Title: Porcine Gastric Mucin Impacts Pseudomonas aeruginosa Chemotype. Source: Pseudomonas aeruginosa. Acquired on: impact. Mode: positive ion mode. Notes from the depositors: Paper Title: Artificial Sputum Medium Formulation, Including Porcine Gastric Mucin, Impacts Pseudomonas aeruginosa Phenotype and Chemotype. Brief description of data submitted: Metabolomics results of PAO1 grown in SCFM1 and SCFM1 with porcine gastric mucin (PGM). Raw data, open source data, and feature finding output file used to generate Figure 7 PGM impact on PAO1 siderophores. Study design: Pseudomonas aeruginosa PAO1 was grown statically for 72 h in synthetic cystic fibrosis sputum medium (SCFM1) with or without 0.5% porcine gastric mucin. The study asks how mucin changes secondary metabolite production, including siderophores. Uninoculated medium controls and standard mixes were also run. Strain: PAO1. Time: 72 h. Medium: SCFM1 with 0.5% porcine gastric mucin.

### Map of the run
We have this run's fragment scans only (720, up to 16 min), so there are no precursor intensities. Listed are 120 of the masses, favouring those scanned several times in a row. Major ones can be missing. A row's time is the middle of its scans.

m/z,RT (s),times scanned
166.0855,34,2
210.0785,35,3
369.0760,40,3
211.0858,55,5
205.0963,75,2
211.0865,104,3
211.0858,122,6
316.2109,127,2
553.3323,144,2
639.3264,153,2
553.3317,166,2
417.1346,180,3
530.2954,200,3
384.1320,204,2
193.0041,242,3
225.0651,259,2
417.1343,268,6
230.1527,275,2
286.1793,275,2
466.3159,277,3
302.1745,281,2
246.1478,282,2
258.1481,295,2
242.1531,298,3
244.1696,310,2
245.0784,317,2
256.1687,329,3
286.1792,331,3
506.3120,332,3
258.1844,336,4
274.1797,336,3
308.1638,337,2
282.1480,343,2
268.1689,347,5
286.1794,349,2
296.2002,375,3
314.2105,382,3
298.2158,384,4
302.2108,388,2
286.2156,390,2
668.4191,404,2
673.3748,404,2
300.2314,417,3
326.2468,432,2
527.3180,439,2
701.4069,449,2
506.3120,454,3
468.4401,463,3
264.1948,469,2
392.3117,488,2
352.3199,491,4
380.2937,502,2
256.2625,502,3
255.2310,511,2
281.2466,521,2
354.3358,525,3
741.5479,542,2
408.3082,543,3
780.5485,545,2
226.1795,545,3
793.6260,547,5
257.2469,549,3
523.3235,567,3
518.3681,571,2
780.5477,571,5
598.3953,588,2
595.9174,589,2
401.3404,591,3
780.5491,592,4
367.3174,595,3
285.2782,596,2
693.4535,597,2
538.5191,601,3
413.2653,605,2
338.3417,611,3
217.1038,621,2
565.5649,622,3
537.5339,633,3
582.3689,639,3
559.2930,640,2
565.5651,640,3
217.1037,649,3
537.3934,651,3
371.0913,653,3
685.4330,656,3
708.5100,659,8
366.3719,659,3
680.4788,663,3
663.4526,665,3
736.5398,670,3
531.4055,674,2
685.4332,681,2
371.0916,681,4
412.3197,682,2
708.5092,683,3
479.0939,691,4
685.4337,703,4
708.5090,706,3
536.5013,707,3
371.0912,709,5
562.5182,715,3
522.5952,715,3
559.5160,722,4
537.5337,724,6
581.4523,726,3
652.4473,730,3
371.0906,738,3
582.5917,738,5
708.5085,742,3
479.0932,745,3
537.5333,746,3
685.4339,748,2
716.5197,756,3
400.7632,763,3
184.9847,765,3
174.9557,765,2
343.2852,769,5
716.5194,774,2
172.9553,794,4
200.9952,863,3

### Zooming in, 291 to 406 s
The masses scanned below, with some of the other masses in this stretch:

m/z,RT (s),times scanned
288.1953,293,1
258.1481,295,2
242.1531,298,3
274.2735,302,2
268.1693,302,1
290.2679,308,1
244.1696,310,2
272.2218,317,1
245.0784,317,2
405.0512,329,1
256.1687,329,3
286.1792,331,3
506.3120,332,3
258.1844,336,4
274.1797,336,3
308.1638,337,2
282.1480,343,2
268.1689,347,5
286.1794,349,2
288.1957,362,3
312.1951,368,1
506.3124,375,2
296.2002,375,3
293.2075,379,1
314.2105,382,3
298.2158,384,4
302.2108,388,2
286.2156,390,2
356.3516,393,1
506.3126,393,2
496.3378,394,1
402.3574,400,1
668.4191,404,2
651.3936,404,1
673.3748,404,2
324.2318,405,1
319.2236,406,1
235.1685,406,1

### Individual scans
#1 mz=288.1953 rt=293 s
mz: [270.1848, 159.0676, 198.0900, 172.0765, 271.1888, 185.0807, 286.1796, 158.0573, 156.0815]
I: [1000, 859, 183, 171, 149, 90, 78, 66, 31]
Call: Mass differences fit H2O to 270.1848. Ranked ion formulas (unconfirmed): C18H26NO2+ 0.97. If right, neutral C18H25NO2, [M+H]+.

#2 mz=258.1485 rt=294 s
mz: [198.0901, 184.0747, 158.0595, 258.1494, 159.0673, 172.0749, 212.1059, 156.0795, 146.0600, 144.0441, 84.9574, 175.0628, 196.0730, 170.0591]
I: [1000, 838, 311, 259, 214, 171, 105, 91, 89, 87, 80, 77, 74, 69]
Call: C16H20NO2+ fits the precursor's mass; [M+H]+ of C16H19NO2. Structure not assigned.
Peaks:
  m/z 258.1494 C16H20NO2+ precursor
  m/z 212.1059 C14H14NO+ (C2H6O lost)
  m/z 198.0901 C13H12NO+ (C3H8O lost)
  m/z 184.0747 C12H10NO+ (C4H10O lost)
  m/z 172.0749 C11H10NO+ (C5H10O lost)
  m/z 170.0591 C11H8NO+ (C5H12O lost)
  m/z 159.0673 C10H9NO+•
  m/z 158.0595 C10H8NO+
  m/z 156.0795 C11H10N+
  m/z 146.0600 C9H8NO+
  m/z 144.0441 C9H6NO+

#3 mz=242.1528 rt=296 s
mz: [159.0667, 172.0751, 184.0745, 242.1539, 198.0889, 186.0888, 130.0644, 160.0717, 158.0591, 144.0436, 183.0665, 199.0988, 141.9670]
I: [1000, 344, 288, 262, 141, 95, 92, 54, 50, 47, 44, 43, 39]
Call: The ion is C16H20NO+. Likely class: Quinolines and derivatives.
Peaks:
  m/z 242.1539 C16H20NO+ precursor
  m/z 172.0751 C11H10NO+ (C5H10 lost)
  m/z 159.0667 C10H9NO+•
  m/z 158.0591 C10H8NO+ (C6H12 lost)
  m/z 144.0436 C9H6NO+ (C7H14 lost)
  m/z 130.0644 C9H8N+

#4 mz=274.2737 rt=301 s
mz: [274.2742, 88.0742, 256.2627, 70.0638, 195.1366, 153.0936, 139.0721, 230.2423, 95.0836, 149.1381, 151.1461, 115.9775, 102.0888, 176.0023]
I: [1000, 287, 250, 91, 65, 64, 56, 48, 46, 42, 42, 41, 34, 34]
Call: The ion is C16H36NO2+.

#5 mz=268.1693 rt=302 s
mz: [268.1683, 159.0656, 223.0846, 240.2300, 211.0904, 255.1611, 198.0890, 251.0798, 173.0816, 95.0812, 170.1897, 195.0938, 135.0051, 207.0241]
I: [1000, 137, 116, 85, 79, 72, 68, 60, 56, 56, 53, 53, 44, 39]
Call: Unassigned.

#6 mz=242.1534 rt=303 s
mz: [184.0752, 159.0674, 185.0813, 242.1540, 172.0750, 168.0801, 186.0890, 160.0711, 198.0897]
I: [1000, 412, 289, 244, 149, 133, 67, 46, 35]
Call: Ranked ion formulas (unconfirmed): C16H20NO+ 0.96. If right, neutral C16H19NO, [M+H]+. If C16H20NO+: fragment formulas: 184.0752 C12H10NO+, 172.0750 C11H10NO+, 168.0801 C12H10N+.

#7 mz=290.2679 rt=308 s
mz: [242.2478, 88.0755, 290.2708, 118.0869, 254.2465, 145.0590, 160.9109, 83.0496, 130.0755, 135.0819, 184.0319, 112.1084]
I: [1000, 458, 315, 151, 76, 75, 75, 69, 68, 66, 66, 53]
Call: Best ion formula, uncertain: C16H36NO3+.
Peaks:
  m/z 290.2708 C16H36NO3+ precursor
  m/z 254.2465 C16H32NO+ (2 H2O lost)
  m/z 242.2478 C15H32NO+ (CH4O2 lost)
  m/z 88.0755 C4H10NO+
  m/z 83.0496 C5H7O+
Structure candidates for C16H36NO3 [M]+, most likely first:
  dodecyl-hydroxy-bis(2-hydroxyethyl)azanium, CCCCCCCCCCCC[N+](O)(CCO)CCO (0.43)
  not listed (0.57)

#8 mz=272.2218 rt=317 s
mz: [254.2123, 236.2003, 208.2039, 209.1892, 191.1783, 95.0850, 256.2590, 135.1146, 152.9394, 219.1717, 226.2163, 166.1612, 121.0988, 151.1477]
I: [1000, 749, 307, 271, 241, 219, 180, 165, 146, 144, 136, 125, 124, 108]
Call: The ion is C15H30NO3+.
Peaks:
  m/z 236.2003 C15H26NO+ (2 H2O lost)
  m/z 226.2163 C14H28NO+ (CH2O2 lost)
  m/z 209.1892 C14H25O+ (CH5NO2 lost)
  m/z 208.2039 C14H26N+ (CH2O2 + H2O lost)
  m/z 191.1783 C14H23+
  m/z 151.1477 C11H19+
  m/z 95.0850 C7H11+

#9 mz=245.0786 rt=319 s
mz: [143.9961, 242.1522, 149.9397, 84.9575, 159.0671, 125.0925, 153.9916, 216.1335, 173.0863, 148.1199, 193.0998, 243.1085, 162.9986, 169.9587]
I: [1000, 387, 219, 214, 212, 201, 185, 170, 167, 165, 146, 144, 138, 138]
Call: Best ion formula, uncertain: C12H14NaO4+. Another ion of the same compound would help confirm this.

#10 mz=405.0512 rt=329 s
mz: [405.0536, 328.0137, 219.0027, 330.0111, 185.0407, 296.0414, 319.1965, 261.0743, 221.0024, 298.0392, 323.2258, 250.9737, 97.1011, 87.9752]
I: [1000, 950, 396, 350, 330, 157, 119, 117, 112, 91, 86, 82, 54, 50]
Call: Ion C24H18ClS2+, likely [M]+ of C24H18ClS2; structure open.
Peaks:
  m/z 405.0536 C24H18ClS2+ precursor
  m/z 328.0137 C18H13ClS2+•
  m/z 296.0414 C18H13ClS+•
  m/z 250.9737 C12H8ClS2+
  m/z 219.0027 C12H8ClS+
  m/z 185.0407 C12H9S+
Structure candidates for C24H18ClS2 [M]+, most likely first:
  Clc1ccc(Sc2ccc([S+](c3ccccc3)c3ccccc3)cc2)cc1 (in silico) (0.18)
  (4-chlorophenyl)-phenyl-(4-phenylsulfanylphenyl)sulfanium, Clc1ccc([S+](c2ccccc2)c2ccc(Sc3ccccc3)cc2)cc1 (0.08)
  not listed (0.74)

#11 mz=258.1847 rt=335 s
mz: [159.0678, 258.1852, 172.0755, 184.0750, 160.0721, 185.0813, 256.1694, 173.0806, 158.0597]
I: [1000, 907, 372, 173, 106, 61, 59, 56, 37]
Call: [M+H]+ of C17H23NO; best candidate, uncertain: 2-n-octyl-4-hydroxyquinoline, CCCCCCCCc1cc(=O)c2ccccc2[nH]1. Likely class: Quinolines and derivatives.
Peaks:
  m/z 258.1852 C17H24NO+ precursor
  m/z 172.0755 C11H10NO+ (C6H14 lost)
  m/z 159.0678 C10H9NO+•
Structure candidates for C17H23NO [M+H]+, most likely first:
  2-n-octyl-4-hydroxyquinoline, CCCCCCCCc1cc(=O)c2ccccc2[nH]1 (0.63)
  2-(6-methylheptyl)-1H-quinolin-4-one, CC(C)CCCCCc1cc(=O)c2ccccc2[nH]1 (0.05)
  2-(4-methylheptyl)-1H-quinolin-4-one, CCCC(C)CCCc1cc(=O)c2ccccc2[nH]1 (0.04)
  not listed (0.28)

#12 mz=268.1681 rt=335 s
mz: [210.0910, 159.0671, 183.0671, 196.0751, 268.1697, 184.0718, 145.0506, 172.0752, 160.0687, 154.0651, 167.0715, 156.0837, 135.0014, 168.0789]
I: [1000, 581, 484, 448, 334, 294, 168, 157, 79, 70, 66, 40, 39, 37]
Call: Ion C18H22NO+, likely [M+H]+ of C18H21NO; structure open. Likely class: Quinolines and derivatives.
Peaks:
  m/z 268.1697 C18H22NO+ precursor
  m/z 210.0910 C14H12NO+ (C4H10 lost)
  m/z 196.0751 C13H10NO+ (C5H12 lost)
  m/z 183.0671 C12H9NO+•
  m/z 172.0752 C11H10NO+ (C7H12 lost)
  m/z 159.0671 C10H9NO+•
  m/z 154.0651 C11H8N+
  m/z 145.0506 C9H7NO+•
Structure candidates for C18H21NO [M+H]+, most likely first:
  CCCCCC=CC=Cc1cc(=O)c2ccccc2[nH]1 (in silico) (0.11)
  CCCCC=C1CC1c1[nH]c2ccccc2c(=O)c1C (0.05)
  not listed (0.84)

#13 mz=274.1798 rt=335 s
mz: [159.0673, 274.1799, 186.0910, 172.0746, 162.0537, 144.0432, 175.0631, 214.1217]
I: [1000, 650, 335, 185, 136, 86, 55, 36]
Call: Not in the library, but it fragments like 2-Nonylquinolin-4(1h)-One (CCCCCCCCCc1cc(=O)c2ccccc2[nH]1) offset by +1.9793 = +O -CH2. (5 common, 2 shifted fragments) Likely C17H23NO2, observed as [M+H]+. The scaffold is a hypothesis.
Peaks:
  m/z 274.1799 C17H24NO2+ precursor
  m/z 214.1217 C14H16NO+ (C3H8O lost)
  m/z 186.0910 C12H12NO+ (C5H12O lost)
  m/z 172.0746 C11H10NO+
  m/z 162.0537 C9H8NO2+
  m/z 159.0673 C10H9NO+•

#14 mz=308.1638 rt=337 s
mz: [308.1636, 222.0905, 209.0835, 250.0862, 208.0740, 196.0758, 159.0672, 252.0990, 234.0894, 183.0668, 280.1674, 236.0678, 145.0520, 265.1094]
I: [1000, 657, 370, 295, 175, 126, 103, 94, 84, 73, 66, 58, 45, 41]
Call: Ion C20H22NO2+, likely [M+H]+ of C20H21NO2; structure open.
Peaks:
  m/z 308.1636 C20H22NO2+ precursor
  m/z 280.1674 C19H22NO+ (CO lost)
  m/z 250.0862 C16H12NO2+ (C4H10 lost)
  m/z 234.0894 C16H12NO+ (C4H10O lost)
  m/z 222.0905 C15H12NO+ (C5H10O lost)
  m/z 209.0835 C14H11NO+•
  m/z 208.0740 C14H10NO+
  m/z 196.0758 C13H10NO+
  m/z 183.0668 C12H9NO+•
  m/z 159.0672 C10H9NO+•

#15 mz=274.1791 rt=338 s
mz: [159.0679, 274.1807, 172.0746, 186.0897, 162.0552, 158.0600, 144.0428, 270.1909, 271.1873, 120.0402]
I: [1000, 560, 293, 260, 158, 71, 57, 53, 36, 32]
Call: Ion C17H24NO2+, likely [M+H]+ of C17H23NO2; structure open. Likely class: Quinolines and derivatives.
Peaks:
  m/z 274.1807 C17H24NO2+ precursor
  m/z 186.0897 C12H12NO+ (C5H12O lost)
  m/z 172.0746 C11H10NO+
  m/z 162.0552 C9H8NO2+
  m/z 159.0679 C10H9NO+•
  m/z 158.0600 C10H8NO+
  m/z 144.0428 C9H6NO+
Structure candidates for C17H23NO2 [M+H]+, most likely first:
  2-n-octyl-4-hydroxyquinoline N-oxide, CCCCCCCCc1cc(O)c2ccccc2[n+]1[O-] (0.48)
  2-heptyl-1-methoxy-4(1H)-quinolinone, CCCCCCCc1cc(=O)c2ccccc2n1OC (0.05)
  not listed (0.47)

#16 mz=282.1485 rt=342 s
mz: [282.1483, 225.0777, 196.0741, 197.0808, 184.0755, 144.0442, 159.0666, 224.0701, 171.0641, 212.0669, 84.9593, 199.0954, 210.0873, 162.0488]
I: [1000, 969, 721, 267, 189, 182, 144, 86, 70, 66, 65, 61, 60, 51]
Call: Ion C18H20NO2+, likely [M+H]+ of C18H19NO2; structure open.
Peaks:
  m/z 282.1483 C18H20NO2+ precursor
  m/z 225.0777 C14H11NO2+•
  m/z 224.0701 C14H10NO2+ (C4H10 lost)
  m/z 196.0741 C13H10NO+ (C5H10O lost)
  m/z 184.0755 C12H10NO+ (C6H10O lost)
  m/z 159.0666 C10H9NO+•
  m/z 144.0442 C9H6NO+

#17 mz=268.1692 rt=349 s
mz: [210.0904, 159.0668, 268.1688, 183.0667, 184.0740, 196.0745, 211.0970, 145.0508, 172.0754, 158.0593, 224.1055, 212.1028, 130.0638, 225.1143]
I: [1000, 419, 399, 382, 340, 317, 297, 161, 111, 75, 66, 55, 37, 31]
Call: Ion C18H22NO+; neutral C18H21NO, RDBE 9; structure open.
Peaks:
  m/z 268.1688 C18H22NO+ precursor
  m/z 224.1055 C15H14NO+ (C3H8 lost)
  m/z 211.0970 C14H13NO+•
  m/z 210.0904 C14H12NO+ (C4H10 lost)
  m/z 196.0745 C13H10NO+ (C5H12 lost)
  m/z 183.0667 C12H9NO+•
  m/z 172.0754 C11H10NO+ (C7H12 lost)
  m/z 159.0668 C10H9NO+•
  m/z 158.0593 C10H8NO+
  m/z 145.0508 C9H7NO+•

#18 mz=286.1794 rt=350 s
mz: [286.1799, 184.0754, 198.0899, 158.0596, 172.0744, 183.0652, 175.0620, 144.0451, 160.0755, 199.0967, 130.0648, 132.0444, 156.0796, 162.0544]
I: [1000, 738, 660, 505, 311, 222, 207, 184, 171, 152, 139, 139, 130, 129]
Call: Formula only (level 4): C18H23NO2, [M+H]+.
Peaks:
  m/z 286.1799 C18H24NO2+ precursor
  m/z 198.0899 C13H12NO+ (C5H12O lost)
  m/z 184.0754 C12H10NO+
  m/z 175.0620 C10H9NO2+•
  m/z 172.0744 C11H10NO+
  m/z 162.0544 C9H8NO2+
  m/z 160.0755 C10H10NO+
  m/z 158.0596 C10H8NO+
  m/z 156.0796 C11H10N+
  m/z 132.0444 C8H6NO+
  m/z 130.0648 C9H8N+

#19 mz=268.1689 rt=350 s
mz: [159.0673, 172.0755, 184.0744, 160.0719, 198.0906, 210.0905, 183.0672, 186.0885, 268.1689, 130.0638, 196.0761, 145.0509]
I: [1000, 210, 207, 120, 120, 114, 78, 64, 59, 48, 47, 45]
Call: Comes out with scan 18, and together they fit one molecule, C18H23NO2, as [M+H]+ there and [M+H-H2O]+ here. The ion is then C18H22NO+.
Peaks:
  m/z 268.1689 C18H22NO+ precursor
  m/z 210.0905 C14H12NO+ (C4H10 lost)
  m/z 198.0906 C13H12NO+ (C5H10 lost)
  m/z 196.0761 C13H10NO+ (C5H12 lost)
  m/z 172.0755 C11H10NO+ (C7H12 lost)
  m/z 159.0673 C10H9NO+•
  m/z 130.0638 C9H8N+

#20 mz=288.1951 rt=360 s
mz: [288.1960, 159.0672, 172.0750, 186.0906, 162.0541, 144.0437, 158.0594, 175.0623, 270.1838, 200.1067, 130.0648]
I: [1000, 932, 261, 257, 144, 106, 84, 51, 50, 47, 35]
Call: The ion is C18H26NO2+. Likely class: Quinolines and derivatives.
Peaks:
  m/z 288.1960 C18H26NO2+ precursor
  m/z 270.1838 C18H24NO+ (H2O lost)
  m/z 200.1067 C13H14NO+ (C5H12O lost)
  m/z 186.0906 C12H12NO+
  m/z 172.0750 C11H10NO+
  m/z 162.0541 C9H8NO2+
  m/z 159.0672 C10H9NO+•
  m/z 158.0594 C10H8NO+
  m/z 144.0437 C9H6NO+

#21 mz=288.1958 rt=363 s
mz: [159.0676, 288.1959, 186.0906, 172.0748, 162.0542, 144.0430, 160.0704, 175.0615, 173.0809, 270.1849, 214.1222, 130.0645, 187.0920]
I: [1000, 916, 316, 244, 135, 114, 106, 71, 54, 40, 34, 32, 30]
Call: The ion is C18H26NO2+. Likely class: Quinolines and derivatives.
Peaks:
  m/z 288.1959 C18H26NO2+ precursor
  m/z 186.0906 C12H12NO+
  m/z 172.0748 C11H10NO+
  m/z 162.0542 C9H8NO2+
  m/z 159.0676 C10H9NO+•
  m/z 144.0430 C9H6NO+

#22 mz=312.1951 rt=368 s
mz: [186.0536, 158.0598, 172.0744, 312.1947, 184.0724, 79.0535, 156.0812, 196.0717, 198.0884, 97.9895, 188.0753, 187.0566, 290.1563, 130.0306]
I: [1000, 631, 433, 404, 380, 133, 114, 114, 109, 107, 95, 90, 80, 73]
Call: Ranked ion formulas (unconfirmed): C20H26NO2+ 0.79. If right, neutral C20H25NO2, [M+H]+. If C20H26NO2+: peaks explained: 186.0536 C11H8NO2+, 172.0744 C11H10NO+, 158.0598 C10H8NO+, 79.0535 C6H7+.

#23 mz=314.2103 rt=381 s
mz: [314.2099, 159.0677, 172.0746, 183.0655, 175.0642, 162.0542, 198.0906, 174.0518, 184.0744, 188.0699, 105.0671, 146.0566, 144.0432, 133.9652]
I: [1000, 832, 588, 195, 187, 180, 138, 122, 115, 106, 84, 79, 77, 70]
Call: Ion C20H28NO2+, likely [M+H]+ of C20H27NO2; structure open. Likely class: Quinolines and derivatives.
Peaks:
  m/z 314.2099 C20H28NO2+ precursor
  m/z 198.0906 C13H12NO+
  m/z 188.0699 C11H10NO2+
  m/z 172.0746 C11H10NO+
  m/z 162.0542 C9H8NO2+
  m/z 159.0677 C10H9NO+•
  m/z 144.0432 C9H6NO+

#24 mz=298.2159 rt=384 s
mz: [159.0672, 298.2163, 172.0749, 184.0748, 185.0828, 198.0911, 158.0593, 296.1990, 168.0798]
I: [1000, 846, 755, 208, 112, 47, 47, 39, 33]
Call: Tentatively CCCCCCCCC=CCc1cc(=O)c2ccccc2[nH]1 or a related isomer (C20H27NO, [M+H]+). Likely class: Quinolines and derivatives.
Peaks:
  m/z 298.2163 C20H28NO+ precursor
  m/z 198.0911 C13H12NO+
  m/z 185.0828 C12H11NO+•
  m/z 184.0748 C12H10NO+
  m/z 172.0749 C11H10NO+
  m/z 159.0672 C10H9NO+•
  m/z 158.0593 C10H8NO+

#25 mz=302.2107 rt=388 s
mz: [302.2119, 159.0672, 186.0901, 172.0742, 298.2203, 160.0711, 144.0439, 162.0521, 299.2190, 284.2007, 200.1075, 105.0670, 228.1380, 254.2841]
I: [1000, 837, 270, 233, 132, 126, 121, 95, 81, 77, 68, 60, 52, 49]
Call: Ranked ion formulas (unconfirmed): C19H28NO2+ 0.92. If right, neutral C19H27NO2, [M+H]+. If C19H28NO2+: assigned ions: 284.2007 C19H26NO+, 228.1380 C15H18NO+, 186.0901 C12H12NO+, 172.0742 C11H10NO+, 144.0439 C9H6NO+.

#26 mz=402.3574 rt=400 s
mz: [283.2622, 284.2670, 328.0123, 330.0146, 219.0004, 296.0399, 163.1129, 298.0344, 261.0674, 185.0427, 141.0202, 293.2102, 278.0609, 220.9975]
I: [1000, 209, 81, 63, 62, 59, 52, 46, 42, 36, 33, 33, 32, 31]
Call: Best ion formula, uncertain: C23H48NO4+.
Peaks:
  m/z 283.2622 C18H35O2+

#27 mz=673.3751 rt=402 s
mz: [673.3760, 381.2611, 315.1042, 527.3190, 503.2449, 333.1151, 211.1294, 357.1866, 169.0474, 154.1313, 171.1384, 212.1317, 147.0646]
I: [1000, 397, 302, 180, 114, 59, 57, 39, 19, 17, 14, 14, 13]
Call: Tentatively Rha-Rha-C10-C10, CCCCCCCC(CC(=O)O)OC(=O)CC(CCCCCCC)OC1OC(C)C(O)C(O)C1OC1OC(C)C(O)C(O)C1O or a related isomer (C32H58O13, [M+Na]+). Likely class: Fatty Acyls.
Peaks:
  m/z 673.3760 C32H58NaO13+ precursor
  m/z 357.1866 C16H30NaO7+
  m/z 211.1294 C10H20NaO3+
  m/z 169.0474 C6H10NaO4+

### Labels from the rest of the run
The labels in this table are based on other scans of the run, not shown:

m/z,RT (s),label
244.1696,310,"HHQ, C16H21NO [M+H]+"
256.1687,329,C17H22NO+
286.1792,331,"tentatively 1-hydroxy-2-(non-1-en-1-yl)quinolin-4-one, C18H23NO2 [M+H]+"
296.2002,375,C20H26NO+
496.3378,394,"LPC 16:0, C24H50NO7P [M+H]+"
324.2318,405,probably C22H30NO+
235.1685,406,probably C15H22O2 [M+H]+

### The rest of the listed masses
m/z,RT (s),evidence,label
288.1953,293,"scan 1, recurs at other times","no label (perhaps background, or a peak's tail)"
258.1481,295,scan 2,probably C16H19NO2 [M+H]+
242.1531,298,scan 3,C16H20NO+
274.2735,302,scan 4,probably C16H36NO2+
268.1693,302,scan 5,no label
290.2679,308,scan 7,tentatively C16H36NO3+
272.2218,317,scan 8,C15H30NO3+
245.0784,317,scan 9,tentatively C12H14NaO4+
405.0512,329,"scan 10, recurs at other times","probably C24H18ClS2 [M]+ (perhaps background, or a peak's tail)"
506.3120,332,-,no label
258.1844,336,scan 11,"tentatively 2-n-octyl-4-hydroxyquinoline, C17H23NO [M+H]+"
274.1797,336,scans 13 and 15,probably C17H23NO2 [M+H]+
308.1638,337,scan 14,probably C20H21NO2 [M+H]+
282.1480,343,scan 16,probably C18H19NO2 [M+H]+
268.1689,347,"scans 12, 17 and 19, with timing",probably [M+H-H2O]+ of the molecule that gives 286.1794 (C18H23NO2)
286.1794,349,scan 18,probably C18H23NO2 [M+H]+
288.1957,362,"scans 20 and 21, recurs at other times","C18H26NO2+ (perhaps background, or a peak's tail)"
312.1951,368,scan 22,no label
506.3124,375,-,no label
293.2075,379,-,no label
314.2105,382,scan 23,probably C20H27NO2 [M+H]+
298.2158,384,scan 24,"tentatively CCCCCCCCC=CCc1cc(=O)c2ccccc2[nH]1 or an isomer, C20H27NO [M+H]+"
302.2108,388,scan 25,no label
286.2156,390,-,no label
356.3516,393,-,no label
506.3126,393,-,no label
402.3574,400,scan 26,tentatively C23H48NO4+
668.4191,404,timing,probably [M+NH4]+ of the molecule that gives 673.3748 (tentatively Rha-Rha-C10-C10 or an isomer)
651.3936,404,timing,probably [M+H]+ of the molecule that gives 673.3748 (tentatively Rha-Rha-C10-C10 or an isomer)
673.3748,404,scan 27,"tentatively Rha-Rha-C10-C10 or an isomer, C32H58O13 [M+Na]+"
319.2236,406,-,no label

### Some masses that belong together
- At 349 s, 2 masses probably come from one molecule, C18H23NO2: 286.1794 [M+H]+ and 268.1689 [M+H-H2O]+.
- At 404 s, 3 masses probably come from one molecule, tentatively Rha-Rha-C10-C10 or an isomer (C32H58O13): 673.3748 [M+Na]+, 651.3936 [M+H]+ and 668.4191 [M+NH4]+.